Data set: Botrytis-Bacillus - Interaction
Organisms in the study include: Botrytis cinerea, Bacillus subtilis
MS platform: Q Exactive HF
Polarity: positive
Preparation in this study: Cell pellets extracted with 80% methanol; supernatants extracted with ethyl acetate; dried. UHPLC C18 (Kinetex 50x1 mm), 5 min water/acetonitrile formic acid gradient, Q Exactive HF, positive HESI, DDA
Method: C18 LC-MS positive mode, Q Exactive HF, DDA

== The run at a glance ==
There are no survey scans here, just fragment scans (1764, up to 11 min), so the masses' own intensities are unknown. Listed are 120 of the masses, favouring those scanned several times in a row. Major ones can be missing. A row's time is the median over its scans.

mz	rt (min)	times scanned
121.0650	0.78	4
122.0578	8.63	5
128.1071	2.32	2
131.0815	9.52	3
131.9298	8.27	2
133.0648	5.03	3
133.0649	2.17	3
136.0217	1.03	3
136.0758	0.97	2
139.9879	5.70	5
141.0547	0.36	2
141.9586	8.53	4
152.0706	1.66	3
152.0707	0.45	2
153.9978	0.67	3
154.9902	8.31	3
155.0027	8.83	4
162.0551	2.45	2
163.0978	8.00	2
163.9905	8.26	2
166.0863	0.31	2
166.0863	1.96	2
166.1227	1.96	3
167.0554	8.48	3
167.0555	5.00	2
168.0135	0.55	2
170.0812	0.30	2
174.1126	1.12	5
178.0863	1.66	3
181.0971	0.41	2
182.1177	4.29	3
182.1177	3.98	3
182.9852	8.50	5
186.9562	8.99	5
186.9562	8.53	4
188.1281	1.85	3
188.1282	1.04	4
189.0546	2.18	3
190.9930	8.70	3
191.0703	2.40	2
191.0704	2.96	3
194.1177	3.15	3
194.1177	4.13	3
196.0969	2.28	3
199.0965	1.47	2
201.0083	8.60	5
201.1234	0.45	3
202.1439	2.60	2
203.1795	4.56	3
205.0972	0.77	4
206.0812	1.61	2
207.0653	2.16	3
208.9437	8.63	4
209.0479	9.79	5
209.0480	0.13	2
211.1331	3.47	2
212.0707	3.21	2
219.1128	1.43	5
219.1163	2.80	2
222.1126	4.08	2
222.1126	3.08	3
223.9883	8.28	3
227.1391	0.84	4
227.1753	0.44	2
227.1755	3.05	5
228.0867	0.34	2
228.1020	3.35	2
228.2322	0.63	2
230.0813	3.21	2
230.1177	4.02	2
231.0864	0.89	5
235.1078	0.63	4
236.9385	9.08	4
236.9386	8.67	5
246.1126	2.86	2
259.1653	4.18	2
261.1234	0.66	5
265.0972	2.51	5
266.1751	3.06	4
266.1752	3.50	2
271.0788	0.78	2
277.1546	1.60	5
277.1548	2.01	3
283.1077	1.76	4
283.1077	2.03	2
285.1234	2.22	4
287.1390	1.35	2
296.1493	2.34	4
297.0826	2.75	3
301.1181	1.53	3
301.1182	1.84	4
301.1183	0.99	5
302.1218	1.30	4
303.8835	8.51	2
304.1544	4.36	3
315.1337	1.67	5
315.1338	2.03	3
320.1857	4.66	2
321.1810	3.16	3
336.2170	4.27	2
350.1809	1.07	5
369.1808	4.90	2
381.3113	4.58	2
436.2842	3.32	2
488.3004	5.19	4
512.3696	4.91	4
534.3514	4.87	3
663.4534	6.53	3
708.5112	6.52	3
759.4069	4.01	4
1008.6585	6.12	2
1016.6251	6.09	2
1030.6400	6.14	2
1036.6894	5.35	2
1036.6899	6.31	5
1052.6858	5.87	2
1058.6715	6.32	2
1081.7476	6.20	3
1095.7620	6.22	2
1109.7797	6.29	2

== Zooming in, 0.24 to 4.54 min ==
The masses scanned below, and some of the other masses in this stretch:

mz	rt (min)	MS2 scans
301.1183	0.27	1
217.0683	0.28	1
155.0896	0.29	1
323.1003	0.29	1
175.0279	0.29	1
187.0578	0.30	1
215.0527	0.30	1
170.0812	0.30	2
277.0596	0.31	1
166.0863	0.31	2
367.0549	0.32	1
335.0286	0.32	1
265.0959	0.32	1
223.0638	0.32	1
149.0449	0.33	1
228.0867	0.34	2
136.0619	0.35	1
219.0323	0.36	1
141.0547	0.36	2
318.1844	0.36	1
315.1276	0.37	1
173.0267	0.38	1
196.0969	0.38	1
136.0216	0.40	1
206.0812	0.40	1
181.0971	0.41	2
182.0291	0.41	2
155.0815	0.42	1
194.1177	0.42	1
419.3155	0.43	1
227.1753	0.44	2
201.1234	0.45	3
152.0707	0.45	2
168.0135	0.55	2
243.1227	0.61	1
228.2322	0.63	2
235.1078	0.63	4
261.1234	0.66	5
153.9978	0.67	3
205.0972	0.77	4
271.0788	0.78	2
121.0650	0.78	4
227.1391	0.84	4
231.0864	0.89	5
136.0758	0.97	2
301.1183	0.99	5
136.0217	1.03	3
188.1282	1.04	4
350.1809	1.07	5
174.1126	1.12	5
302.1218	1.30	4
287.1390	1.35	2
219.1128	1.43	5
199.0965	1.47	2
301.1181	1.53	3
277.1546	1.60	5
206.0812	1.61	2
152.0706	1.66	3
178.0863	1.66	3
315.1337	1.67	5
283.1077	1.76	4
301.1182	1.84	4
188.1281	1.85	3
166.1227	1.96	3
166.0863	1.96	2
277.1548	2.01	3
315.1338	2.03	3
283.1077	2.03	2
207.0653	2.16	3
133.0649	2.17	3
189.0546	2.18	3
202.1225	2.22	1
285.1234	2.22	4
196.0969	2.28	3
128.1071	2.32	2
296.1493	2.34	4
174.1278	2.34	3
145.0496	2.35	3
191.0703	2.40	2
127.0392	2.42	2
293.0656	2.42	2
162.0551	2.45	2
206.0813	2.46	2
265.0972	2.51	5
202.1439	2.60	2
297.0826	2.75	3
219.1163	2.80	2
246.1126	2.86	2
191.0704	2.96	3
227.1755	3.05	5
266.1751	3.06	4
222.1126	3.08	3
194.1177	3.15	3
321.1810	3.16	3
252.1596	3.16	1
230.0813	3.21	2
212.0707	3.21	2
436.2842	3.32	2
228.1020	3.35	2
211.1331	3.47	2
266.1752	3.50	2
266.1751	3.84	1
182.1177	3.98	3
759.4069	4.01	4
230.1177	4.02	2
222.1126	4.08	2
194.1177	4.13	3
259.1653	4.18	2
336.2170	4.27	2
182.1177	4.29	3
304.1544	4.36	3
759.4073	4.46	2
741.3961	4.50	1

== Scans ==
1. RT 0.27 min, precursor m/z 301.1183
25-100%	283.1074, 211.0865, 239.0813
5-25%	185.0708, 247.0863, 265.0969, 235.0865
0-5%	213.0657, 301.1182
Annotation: Tentatively 3,4,5-trihydroxy-1-(9H-pyrido[3,4-b]indol-1-yl)pentan-1-one, O=C(CC(O)C(O)CO)c1nccc2c1[nH]c1ccccc12 (C16H16N2O4, [M+H]+). Estimated probability 0.64. Class: Harmala alkaloids.
Structure candidates for C16H16N2O4 [M+H]+, most likely first:
  64% 3,4,5-trihydroxy-1-(9H-pyrido[3,4-b]indol-1-yl)pentan-1-one, O=C(CC(O)C(O)CO)c1nccc2c1[nH]c1ccccc12
  3% 3,4,5-trihydroxy-2-(9H-pyrido[3,4-b]indol-1-yl)pentanal, O=CC(c1nccc2c1[nH]c1ccccc12)C(O)C(O)CO
  33% not listed
Peak assignments:
  185.0708 = C11H9N2O+
  211.0865 = C13H11N2O+ loss of C3H6O3
  213.0657 = C12H9N2O2+ loss of C4H8O2
  235.0865 = C15H11N2O+
  239.0813 = C14H11N2O2+ loss of C2H6O2
  247.0863 = C16H11N2O+ loss of 3 H2O
  265.0969 = C16H13N2O2+ loss of 2 H2O
  283.1074 = C16H15N2O3+ loss of H2O
  301.1182 = precursor

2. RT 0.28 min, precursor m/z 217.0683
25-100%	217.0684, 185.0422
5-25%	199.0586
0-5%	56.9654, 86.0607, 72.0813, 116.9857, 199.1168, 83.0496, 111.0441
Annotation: Ion C7H14NaO6+, likely [M+Na]+ of C7H14O6; structure open. This scan alone may not settle the call. Estimated probability 0.90.
Structure candidates for C7H14O6 [M+Na]+, most likely first:
  9% Methyl beta-galactoside, COC1OC(CO)C(O)C(O)C1O
  5% methyl alpha-fructofuranoside, COC1(CO)OC(CO)C(O)C1O
  4% 3-O-Methyl-Beta-Glucopyranose, COC1C(O)C(O)OC(CO)C1O
  4% Methyl alpha-glucofuranoside, COC1OC(C(O)CO)C(O)C1O
  3% 3,5-bis(hydroxymethyl)-2-methoxyoxolane-3,4-diol, COC1OC(CO)C(O)C1(O)CO
  75% not listed
Peak assignments:
  83.0496 = C5H7O+
  111.0441 = C6H7O2+
  185.0422 = C6H10NaO5+ loss of CH4O
  199.0586 = C7H12NaO5+ loss of H2O
  217.0684 = precursor

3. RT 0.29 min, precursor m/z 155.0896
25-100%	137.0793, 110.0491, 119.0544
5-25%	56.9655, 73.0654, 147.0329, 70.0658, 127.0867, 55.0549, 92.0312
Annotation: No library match. No formula scored well. Losses from the precursor: H2O to 137.0793. By mass alone: 55.0549 C4H7+.

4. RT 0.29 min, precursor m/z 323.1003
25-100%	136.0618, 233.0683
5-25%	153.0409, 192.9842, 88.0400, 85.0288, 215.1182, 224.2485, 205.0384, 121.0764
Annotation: Comes out with scan 1, and together they fit one molecule, C16H16N2O4, as [M+H]+ there and [M+Na]+ here. The ion is then C16H16N2NaO4+.
Structure candidates for C16H16N2O4 [M+Na]+, most likely first:
  14% 3,4,5-trihydroxy-1-(9H-pyrido[3,4-b]indol-1-yl)pentan-1-one, O=C(CC(O)C(O)CO)c1nccc2c1[nH]c1ccccc12
  86% not listed
Peak assignments:
  85.0288 = C4H5O2+
  88.0400 = C3H6NO2+
  121.0764 = C7H9N2+
  205.0384 = C11H6N2NaO+
  215.1182 = C13H15N2O+
  233.0683 = C13H10N2NaO+ loss of C3H6O3

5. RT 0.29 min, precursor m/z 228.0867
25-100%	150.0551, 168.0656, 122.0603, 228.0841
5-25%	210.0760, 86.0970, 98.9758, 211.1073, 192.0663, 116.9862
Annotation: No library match. Candidate ion formulas, none certain: C10H14NO5+ 0.91. If right, neutral C10H13NO5, [M+H]+. If C10H14NO5+: peaks explained: 210.0760 C10H12NO4+, 192.0663 C10H10NO3+, 168.0656 C8H10NO3+, 150.0551 C8H8NO2+, 122.0603 C7H8NO+. Losses from the precursor: H2O to 210.0760, C2H4O2 to 168.0656.

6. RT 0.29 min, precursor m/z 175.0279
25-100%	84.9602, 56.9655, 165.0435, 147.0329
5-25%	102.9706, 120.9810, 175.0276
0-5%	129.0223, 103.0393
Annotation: Probably not a sample metabolite as such: calcium adduct ion, CaC5H11O4+. Estimated probability 0.69.

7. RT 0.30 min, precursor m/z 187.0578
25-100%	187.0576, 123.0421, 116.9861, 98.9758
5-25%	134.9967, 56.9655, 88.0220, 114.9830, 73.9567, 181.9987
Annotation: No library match. No formula scored well. Losses from the precursor: CH2O2 + H2O to 123.0421.

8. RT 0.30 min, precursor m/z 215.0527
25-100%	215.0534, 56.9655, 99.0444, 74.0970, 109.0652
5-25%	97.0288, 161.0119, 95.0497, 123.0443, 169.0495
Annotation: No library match. No formula scored well. By mass alone: 99.0444 C5H7O2+.

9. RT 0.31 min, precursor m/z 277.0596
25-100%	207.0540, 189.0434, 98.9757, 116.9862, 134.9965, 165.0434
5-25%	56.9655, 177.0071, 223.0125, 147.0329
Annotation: Probably not a sample metabolite as such: calcium adduct ion, CaC9H17O7+. Estimated probability 0.93.

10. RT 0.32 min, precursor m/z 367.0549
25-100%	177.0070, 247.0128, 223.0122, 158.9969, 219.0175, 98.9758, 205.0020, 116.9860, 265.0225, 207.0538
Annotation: Reads as metal adduct ion. Estimated probability 0.51.

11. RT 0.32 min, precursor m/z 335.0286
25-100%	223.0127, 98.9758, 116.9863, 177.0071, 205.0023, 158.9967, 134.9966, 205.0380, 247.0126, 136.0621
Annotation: Probably not a sample metabolite as such: calcium adduct ion, CaC11H14NO7Na+. Estimated probability 0.67.

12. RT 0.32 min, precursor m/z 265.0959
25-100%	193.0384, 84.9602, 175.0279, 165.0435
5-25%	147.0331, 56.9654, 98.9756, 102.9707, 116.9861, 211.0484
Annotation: Probably not a sample metabolite as such: calcium adduct ion, CaC9H21O6+. Estimated probability 0.94.

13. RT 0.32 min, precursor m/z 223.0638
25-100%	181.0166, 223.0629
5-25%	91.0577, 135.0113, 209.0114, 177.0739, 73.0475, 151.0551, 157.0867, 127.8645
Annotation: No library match. No formula scored well. Losses from the precursor: C3H6 to 181.0166. By mass alone: 157.0867 C8H13O3+, 151.0551 C12H7+.

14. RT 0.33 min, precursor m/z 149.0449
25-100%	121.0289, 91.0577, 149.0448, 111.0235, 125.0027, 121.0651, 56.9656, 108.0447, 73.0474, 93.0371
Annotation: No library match. No formula scored well.

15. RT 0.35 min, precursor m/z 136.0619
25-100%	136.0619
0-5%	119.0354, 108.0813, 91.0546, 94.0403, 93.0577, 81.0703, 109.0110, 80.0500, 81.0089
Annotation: Composition C5H6N5+; not identified further.

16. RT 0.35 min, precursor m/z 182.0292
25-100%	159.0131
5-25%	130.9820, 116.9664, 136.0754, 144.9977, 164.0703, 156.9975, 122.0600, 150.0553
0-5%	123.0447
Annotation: Reads as inorganic or metal-containing ion. This scan alone may not settle the call. Estimated probability 0.78.

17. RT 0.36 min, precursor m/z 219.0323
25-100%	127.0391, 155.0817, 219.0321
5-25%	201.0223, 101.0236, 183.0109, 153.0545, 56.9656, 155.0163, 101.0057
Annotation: Tentative composition C8H11O5S+. Estimated probability 0.82.
Peak assignments:
  101.0057 = C4H5OS+
  101.0236 = C4H5O3+
  127.0391 = C6H7O3+ loss of C2H4O2S
  153.0545 = C8H9O3+ loss of H2O2S
  155.0163 = C7H7O2S+ loss of CH2O2 + H2O
  183.0109 = C8H7O3S+ loss of 2 H2O
  201.0223 = C8H9O4S+ loss of H2O
  219.0321 = precursor

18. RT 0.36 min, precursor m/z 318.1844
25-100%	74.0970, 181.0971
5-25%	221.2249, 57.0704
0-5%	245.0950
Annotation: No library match. Candidate ion formulas, none certain: C14H28N3O3S+ 0.73. If right, neutral C14H27N3O3S, [M+H]+. If C14H28N3O3S+: assigned product ions: 181.0971 C9H13N2O2+, 74.0970 C4H12N+, 57.0704 C4H9+.

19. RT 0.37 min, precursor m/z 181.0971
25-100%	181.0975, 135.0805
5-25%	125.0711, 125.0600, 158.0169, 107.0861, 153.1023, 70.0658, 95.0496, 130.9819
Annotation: Composition C9H13N2O2+; not identified further. Estimated probability 0.93.
Peak assignments:
  70.0658 = C4H8N+
  95.0496 = C6H7O+ loss of C3H6N2O
  107.0861 = C8H11+ loss of CH2N2O2
  125.0600 = C7H9O2+ loss of C2H4N2
  125.0711 = C6H9N2O+ loss of C3H4O
  153.1023 = C8H13N2O+ loss of CO
  181.0975 = precursor

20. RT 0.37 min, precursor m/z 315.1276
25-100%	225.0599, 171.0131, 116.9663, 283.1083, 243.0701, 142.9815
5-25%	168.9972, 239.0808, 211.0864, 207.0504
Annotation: Tentatively Glutamine, NC(=O)CCC(N)C(=O)O (C5H10N2O3, [2M+Na]+). Another ion of the same compound would help confirm this. Estimated probability 0.51.
Peak assignments:
  225.0599 = C6H10N4NaO4+ loss of C4H10O2
  243.0701 = C6H12N4NaO5+ loss of C4H8O

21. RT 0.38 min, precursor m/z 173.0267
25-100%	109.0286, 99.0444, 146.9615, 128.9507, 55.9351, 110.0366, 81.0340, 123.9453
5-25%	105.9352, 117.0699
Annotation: Tentative composition C7H9O3S+. Estimated probability 0.60.
Structure candidates for C7H8O3S [M+H]+, most likely first:
  28% 5-(methylsulfinylmethyl)furan-2-carbaldehyde, CS(=O)Cc1ccc(C=O)o1
  72% not listed
Peak assignments:
  81.0340 = C5H5O+ loss of C2H4O2S
  99.0444 = C5H7O2+ loss of C2H2OS
  109.0286 = C6H5O2+ loss of CH4OS
  110.0366 = C6H6O2+•

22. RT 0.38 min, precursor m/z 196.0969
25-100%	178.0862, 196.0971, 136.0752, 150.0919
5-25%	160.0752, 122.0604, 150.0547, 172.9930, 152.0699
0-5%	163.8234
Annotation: Ion C10H14NO3+, likely [M+H]+ of C10H13NO3; structure open. Estimated probability 0.73.
Peak assignments:
  122.0604 = C7H8NO+ loss of C3H6O2
  136.0752 = C8H10NO+ loss of C2H4O2
  150.0547 = C8H8NO2+ loss of C2H6O
  150.0919 = C9H12NO+ loss of CH2O2
  152.0699 = C8H10NO2+ loss of C2H4O
  160.0752 = C10H10NO+ loss of 2 H2O
  178.0862 = C10H12NO2+ loss of H2O
  196.0971 = precursor

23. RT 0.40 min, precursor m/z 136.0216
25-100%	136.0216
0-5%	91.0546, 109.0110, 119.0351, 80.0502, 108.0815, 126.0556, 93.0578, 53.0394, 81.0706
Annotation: Tentative composition C7H6NS+.

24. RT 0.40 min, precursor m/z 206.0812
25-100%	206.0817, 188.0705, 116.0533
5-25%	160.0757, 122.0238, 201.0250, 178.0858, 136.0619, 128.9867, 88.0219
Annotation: Ion C11H12NO3+, likely [M+H]+ of C11H11NO3; structure open. Estimated probability 0.74.
Structure candidates for C11H11NO3 [M+H]+, most likely first:
  8% 3-(2-oxopyrrolidin-1-yl)benzoic acid, O=C(O)c1cccc(N2CCCC2=O)c1
  4% 5-hydroxy-6-(hydroxymethyl)-2-methylisoquinolin-1-one, Cn1ccc2c(O)c(CO)ccc2c1=O
  88% not listed
Peak assignments:
  122.0238 = C6H4NO2+ loss of C5H8O
  160.0757 = C10H10NO+ loss of CH2O2
  178.0858 = C10H12NO2+ loss of CO
  188.0705 = C11H10NO2+ loss of H2O
  206.0817 = precursor

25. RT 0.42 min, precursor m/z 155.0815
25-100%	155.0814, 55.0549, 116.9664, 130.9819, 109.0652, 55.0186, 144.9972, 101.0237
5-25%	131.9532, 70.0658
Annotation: Ion C7H11N2O2+, likely [M+H]+ of C7H10N2O2; structure open.

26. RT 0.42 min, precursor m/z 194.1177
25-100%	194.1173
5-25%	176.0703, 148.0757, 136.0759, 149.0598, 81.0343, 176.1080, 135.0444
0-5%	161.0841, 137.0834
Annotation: Composition C11H16NO2+; not identified further. Estimated probability 0.99.
Structure candidates for C11H15NO2 [M+H]+, most likely first:
  46% CC(=O)CC(C)Nc1ccc(O)cc1
  54% not listed
Peak assignments:
  81.0343 = C5H5O+
  135.0444 = C8H7O2+ loss of C3H9N
  136.0759 = C8H10NO+ loss of C3H6O
  137.0834 = C8H11NO+•
  148.0757 = C9H10NO+ loss of C2H6O
  149.0598 = C9H9O2+ loss of C2H7N
  161.0841 = C10H11NO+•
  176.1080 = C11H14NO+ loss of H2O
  194.1173 = precursor

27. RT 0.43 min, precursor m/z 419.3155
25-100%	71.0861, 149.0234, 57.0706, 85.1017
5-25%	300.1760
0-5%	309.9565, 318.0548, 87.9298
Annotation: Ion C26H43O4+, likely [M+H]+ of C26H42O4; structure open. Estimated probability 0.98.
Peak assignments:
  57.0706 = C4H9+
  71.0861 = C5H11+
  85.1017 = C6H13+
  149.0234 = C8H5O3+

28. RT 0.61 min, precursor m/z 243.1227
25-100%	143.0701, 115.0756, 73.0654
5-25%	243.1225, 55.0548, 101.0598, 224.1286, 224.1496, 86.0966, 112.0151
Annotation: Tentative composition C12H19O5+. Estimated probability 0.68.
Structure candidates for C12H18O5 [M+H]+, most likely first:
  46% C=C(C)COC(=O)COCC(=O)OCC(=C)C
  54% not listed
Peak assignments:
  55.0548 = C4H7+
  73.0654 = C4H9O+
  101.0598 = C5H9O2+
  115.0756 = C6H11O2+
  143.0701 = C7H11O3+
  243.1225 = precursor

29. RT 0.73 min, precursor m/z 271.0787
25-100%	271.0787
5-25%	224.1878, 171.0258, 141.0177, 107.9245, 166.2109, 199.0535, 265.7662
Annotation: Composition C10H16NaO7+; not identified further. Another ion of the same compound would help confirm this.

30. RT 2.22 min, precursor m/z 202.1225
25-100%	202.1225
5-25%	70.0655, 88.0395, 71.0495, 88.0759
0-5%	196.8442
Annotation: Ion C13H16NO+, likely [M+H]+ of C13H15NO; structure open. Estimated probability 0.78.
Peak assignments:
  70.0655 = C4H8N+
  71.0495 = C4H7O+
  88.0759 = C4H10NO+
  202.1225 = precursor

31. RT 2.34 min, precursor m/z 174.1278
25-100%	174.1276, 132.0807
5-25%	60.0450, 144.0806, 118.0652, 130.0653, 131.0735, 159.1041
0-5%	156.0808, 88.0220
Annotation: Ion C12H16N+, likely [M+H]+ of C12H15N; structure open. Estimated probability 0.93.
Structure candidates for C12H15N [M+H]+, most likely first:
  39% 2,2,4-Trimethyl-1,2-dihydroquinoline, CC1=CC(C)(C)Nc2ccccc21
  61% not listed
Peak assignments:
  118.0652 = C8H8N+ loss of C4H8
  130.0653 = C9H8N+ loss of C3H8
  131.0735 = C9H9N+•
  132.0807 = C9H10N+ loss of C3H6
  144.0806 = C10H10N+ loss of C2H6
  159.1041 = C11H13N+•
  174.1276 = precursor

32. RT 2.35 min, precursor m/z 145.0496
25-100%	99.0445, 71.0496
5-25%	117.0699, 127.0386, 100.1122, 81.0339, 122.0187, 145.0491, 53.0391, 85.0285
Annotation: Composition C6H9O4+; not identified further. May be an in-source fragment. Estimated probability 1.00.
Peak assignments:
  53.0391 = C4H5+ loss of C2H4O4
  71.0496 = C4H7O+ loss of C2H2O3
  81.0339 = C5H5O+ loss of CH2O2 + H2O
  85.0285 = C4H5O2+ loss of C2H4O2
  99.0445 = C5H7O2+ loss of CH2O2
  127.0386 = C6H7O3+ loss of H2O
  145.0491 = precursor

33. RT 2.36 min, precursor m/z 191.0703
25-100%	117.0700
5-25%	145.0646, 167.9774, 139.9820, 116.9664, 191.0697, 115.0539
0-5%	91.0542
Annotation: Composition C11H11O3+; not identified further. Estimated probability 1.00.
Peak assignments:
  91.0542 = C7H7+
  115.0539 = C9H7+ loss of C2H4O3
  117.0700 = C9H9+ loss of C2H2O3
  145.0646 = C10H9O+ loss of CH2O2
  191.0697 = precursor

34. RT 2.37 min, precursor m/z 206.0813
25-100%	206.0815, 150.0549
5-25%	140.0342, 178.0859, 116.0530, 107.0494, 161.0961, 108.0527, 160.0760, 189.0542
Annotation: Composition C11H12NO3+; not identified further. Estimated probability 0.98.
Peak assignments:
  107.0494 = C7H7O+ loss of C4H5NO2
  140.0342 = C6H6NO3+ loss of C5H6
  150.0549 = C8H8NO2+ loss of C3H4O
  160.0760 = C10H10NO+ loss of CH2O2
  178.0859 = C10H12NO2+ loss of CO
  189.0542 = C11H9O3+ loss of NH3
  206.0815 = precursor

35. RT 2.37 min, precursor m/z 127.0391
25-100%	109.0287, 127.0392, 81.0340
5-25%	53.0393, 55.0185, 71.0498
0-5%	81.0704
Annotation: Composition C6H7O3+; not identified further. Estimated probability 1.00.
Peak assignments:
  53.0393 = C4H5+ loss of C2H2O3
  55.0185 = C3H3O+ loss of C3H4O2
  71.0498 = C4H7O+ loss of C2O2
  81.0340 = C5H5O+ loss of CH2O2
  109.0287 = C6H5O2+ loss of H2O
  127.0392 = precursor

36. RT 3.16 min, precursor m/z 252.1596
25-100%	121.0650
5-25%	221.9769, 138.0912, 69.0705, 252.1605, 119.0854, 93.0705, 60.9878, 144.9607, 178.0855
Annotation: Ion C14H22NO3+, likely [M+H]+ of C14H21NO3; structure open. Estimated probability 0.90. Class: Phenols.
Structure candidates for C14H21NO3 [M+H]+, most likely first:
  9% CCCC(O)CC(=O)NCCc1ccc(O)cc1 (in silico)
  5% 2-hydroxy-N-[2-(4-hydroxyphenyl)ethyl]-4-methylpentanamide, CC(C)CC(O)C(=O)NCCc1ccc(O)cc1
  86% not listed
Peak assignments:
  69.0705 = C5H9+
  93.0705 = C7H9+
  119.0854 = C9H11+
  121.0650 = C8H9O+
  138.0912 = C8H12NO+
  252.1605 = precursor

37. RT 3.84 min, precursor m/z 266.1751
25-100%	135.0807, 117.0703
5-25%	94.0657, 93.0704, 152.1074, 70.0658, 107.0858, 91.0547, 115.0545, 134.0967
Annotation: Ion C15H24NO3+, likely [M+H]+ of C15H23NO3; structure open. Estimated probability 0.71.
Peak assignments:
  70.0658 = C4H8N+
  91.0547 = C7H7+
  93.0704 = C7H9+
  94.0657 = C6H8N+
  107.0858 = C8H11+
  115.0545 = C9H7+
  117.0703 = C9H9+
  134.0967 = C9H12N+
  135.0807 = C9H11O+
  152.1074 = C9H14NO+

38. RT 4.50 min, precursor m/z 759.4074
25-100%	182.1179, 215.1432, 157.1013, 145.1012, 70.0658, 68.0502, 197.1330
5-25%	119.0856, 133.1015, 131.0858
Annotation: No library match. Candidate ion formulas, none certain: C40H59N2O12+ 0.08. By mass alone: 157.1013 C12H13+, 145.1012 C11H13+, 133.1015 C10H13+, 131.0858 C10H11+, 119.0856 C9H11+, 70.0658 C4H8N+, 68.0502 C4H6N+. Commonly read as 70.0658 (proline immonium), though other structures fit.

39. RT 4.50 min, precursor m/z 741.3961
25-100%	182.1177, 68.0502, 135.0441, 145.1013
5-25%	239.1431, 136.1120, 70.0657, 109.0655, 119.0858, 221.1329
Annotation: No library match. Candidate ion formulas, none certain: C40H57N2O11+ 0.20. By mass alone: 145.1013 C11H13+, 136.1120 C9H14N+, 119.0858 C9H11+, 109.0655 C7H9O+, 70.0657 C4H8N+, 68.0502 C4H6N+. Commonly read as 70.0657 (proline immonium), though other structures fit.

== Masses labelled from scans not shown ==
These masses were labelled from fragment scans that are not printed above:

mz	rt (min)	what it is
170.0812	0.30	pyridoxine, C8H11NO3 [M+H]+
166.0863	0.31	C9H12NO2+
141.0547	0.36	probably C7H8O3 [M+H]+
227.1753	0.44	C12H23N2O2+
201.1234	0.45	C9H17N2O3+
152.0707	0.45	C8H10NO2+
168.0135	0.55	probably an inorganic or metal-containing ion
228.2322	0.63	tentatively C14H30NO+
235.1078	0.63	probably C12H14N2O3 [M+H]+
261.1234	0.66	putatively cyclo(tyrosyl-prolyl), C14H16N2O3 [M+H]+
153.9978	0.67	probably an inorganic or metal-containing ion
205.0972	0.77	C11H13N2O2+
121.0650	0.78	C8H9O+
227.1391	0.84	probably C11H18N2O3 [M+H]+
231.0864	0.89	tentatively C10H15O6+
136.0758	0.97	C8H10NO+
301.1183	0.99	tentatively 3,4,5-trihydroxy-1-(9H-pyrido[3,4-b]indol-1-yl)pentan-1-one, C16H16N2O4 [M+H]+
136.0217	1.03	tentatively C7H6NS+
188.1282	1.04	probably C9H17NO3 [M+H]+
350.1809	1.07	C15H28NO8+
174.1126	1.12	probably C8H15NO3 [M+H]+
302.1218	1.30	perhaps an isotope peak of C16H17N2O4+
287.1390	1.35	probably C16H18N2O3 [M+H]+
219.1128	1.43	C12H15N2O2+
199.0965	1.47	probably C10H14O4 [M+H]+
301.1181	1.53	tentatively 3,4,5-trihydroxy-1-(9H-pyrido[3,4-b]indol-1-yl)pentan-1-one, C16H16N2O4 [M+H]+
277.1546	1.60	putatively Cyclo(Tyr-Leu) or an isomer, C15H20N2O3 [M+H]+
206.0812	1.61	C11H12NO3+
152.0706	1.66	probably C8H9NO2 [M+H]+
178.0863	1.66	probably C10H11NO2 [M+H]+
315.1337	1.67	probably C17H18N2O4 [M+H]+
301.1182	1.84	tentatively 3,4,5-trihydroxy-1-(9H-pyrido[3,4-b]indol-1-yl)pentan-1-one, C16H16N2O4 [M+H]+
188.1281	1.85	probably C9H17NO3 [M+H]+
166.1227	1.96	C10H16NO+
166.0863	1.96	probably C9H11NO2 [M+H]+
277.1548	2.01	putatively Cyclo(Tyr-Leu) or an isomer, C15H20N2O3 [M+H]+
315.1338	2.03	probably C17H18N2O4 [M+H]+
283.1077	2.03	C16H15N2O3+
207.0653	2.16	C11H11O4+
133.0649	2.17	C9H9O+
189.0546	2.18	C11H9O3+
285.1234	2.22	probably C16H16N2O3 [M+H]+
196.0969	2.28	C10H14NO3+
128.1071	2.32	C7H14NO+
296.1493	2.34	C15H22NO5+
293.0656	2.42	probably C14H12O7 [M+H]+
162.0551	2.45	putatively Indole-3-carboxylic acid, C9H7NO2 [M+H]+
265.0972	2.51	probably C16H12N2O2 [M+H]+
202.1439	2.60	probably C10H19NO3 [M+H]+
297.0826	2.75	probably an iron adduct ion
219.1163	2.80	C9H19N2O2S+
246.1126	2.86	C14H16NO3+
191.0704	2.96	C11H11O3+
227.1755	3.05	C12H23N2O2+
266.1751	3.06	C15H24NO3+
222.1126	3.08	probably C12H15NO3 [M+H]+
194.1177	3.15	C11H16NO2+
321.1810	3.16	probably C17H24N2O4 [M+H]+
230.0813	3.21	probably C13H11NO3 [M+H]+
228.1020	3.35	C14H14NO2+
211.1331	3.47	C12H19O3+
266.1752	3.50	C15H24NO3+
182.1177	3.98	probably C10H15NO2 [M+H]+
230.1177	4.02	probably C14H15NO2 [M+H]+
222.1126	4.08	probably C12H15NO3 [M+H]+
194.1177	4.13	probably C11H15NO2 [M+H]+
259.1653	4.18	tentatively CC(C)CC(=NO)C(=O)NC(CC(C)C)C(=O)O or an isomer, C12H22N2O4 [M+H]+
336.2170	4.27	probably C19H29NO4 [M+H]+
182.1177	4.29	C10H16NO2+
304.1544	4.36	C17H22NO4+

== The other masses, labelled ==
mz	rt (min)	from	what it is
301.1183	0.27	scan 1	tentatively 3,4,5-trihydroxy-1-(9H-pyrido[3,4-b]indol-1-yl)pentan-1-one, C16H16N2O4 [M+H]+
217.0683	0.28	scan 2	probably C7H14O6 [M+Na]+
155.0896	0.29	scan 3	unassigned
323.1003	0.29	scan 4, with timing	probably [M+Na]+ of the molecule that gives 301.1183 (C16H16N2O4)
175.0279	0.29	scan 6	probably a calcium adduct ion
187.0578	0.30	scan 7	unassigned
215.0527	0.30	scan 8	unassigned
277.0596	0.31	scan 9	probably a calcium adduct ion
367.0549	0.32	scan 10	probably a metal adduct ion
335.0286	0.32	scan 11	probably a calcium adduct ion
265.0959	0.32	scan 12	probably a calcium adduct ion
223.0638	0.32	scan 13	unassigned
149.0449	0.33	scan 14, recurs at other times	unassigned (perhaps background, or a peak's tail)
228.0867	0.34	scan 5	unassigned
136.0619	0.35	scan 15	probably C5H6N5+
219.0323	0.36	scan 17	tentatively C8H11O5S+
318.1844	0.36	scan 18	unassigned
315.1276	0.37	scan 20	tentatively Glutamine, C5H10N2O3 [2M+Na]+
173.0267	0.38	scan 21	tentatively C7H9O3S+
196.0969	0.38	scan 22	probably C10H13NO3 [M+H]+
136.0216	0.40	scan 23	tentatively C7H6NS+
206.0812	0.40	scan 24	probably C11H11NO3 [M+H]+
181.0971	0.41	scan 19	C9H13N2O2+
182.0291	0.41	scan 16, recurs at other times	probably an inorganic or metal-containing ion (perhaps background, or a peak's tail)
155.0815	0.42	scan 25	probably C7H10N2O2 [M+H]+
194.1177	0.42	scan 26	C11H16NO2+
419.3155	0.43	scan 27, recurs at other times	probably C26H42O4 [M+H]+ (perhaps background, or a peak's tail)
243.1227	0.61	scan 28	tentatively C12H19O5+
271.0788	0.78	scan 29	probably C10H16NaO7+
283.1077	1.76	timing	probably [M+H-H2O]+ of the molecule that gives 301.1182 (C16H16N2O4)
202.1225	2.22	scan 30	probably C13H15NO [M+H]+
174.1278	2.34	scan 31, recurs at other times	probably C12H15N [M+H]+ (perhaps background, or a peak's tail)
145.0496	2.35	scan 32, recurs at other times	C6H9O4+ (perhaps background, or a peak's tail)
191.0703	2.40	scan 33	C11H11O3+
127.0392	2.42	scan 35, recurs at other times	C6H7O3+ (perhaps background, or a peak's tail)
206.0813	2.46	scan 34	C11H12NO3+
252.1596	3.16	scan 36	probably C14H21NO3 [M+H]+
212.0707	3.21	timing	probably [M+H-H2O]+ of the molecule that gives 230.0813 (C13H11NO3)
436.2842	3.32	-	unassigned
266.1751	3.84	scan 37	probably C15H23NO3 [M+H]+
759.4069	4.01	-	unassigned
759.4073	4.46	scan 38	unassigned
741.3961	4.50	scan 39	unassigned

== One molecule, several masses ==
- At 0.27 min, 2 masses probably come from one molecule, tentatively 3,4,5-trihydroxy-1-(9H-pyrido[3,4-b]indol-1-yl)pentan-1-one (C16H16N2O4): 301.1183 [M+H]+ and 323.1003 [M+Na]+.
- At 1.84 min, 2 masses probably come from one molecule, tentatively 3,4,5-trihydroxy-1-(9H-pyrido[3,4-b]indol-1-yl)pentan-1-one (C16H16N2O4): 301.1182 [M+H]+ and 283.1077 [M+H-H2O]+.
- At 3.21 min, 2 masses probably come from one molecule, C13H11NO3: 230.0813 [M+H]+ and 212.0707 [M+H-H2O]+.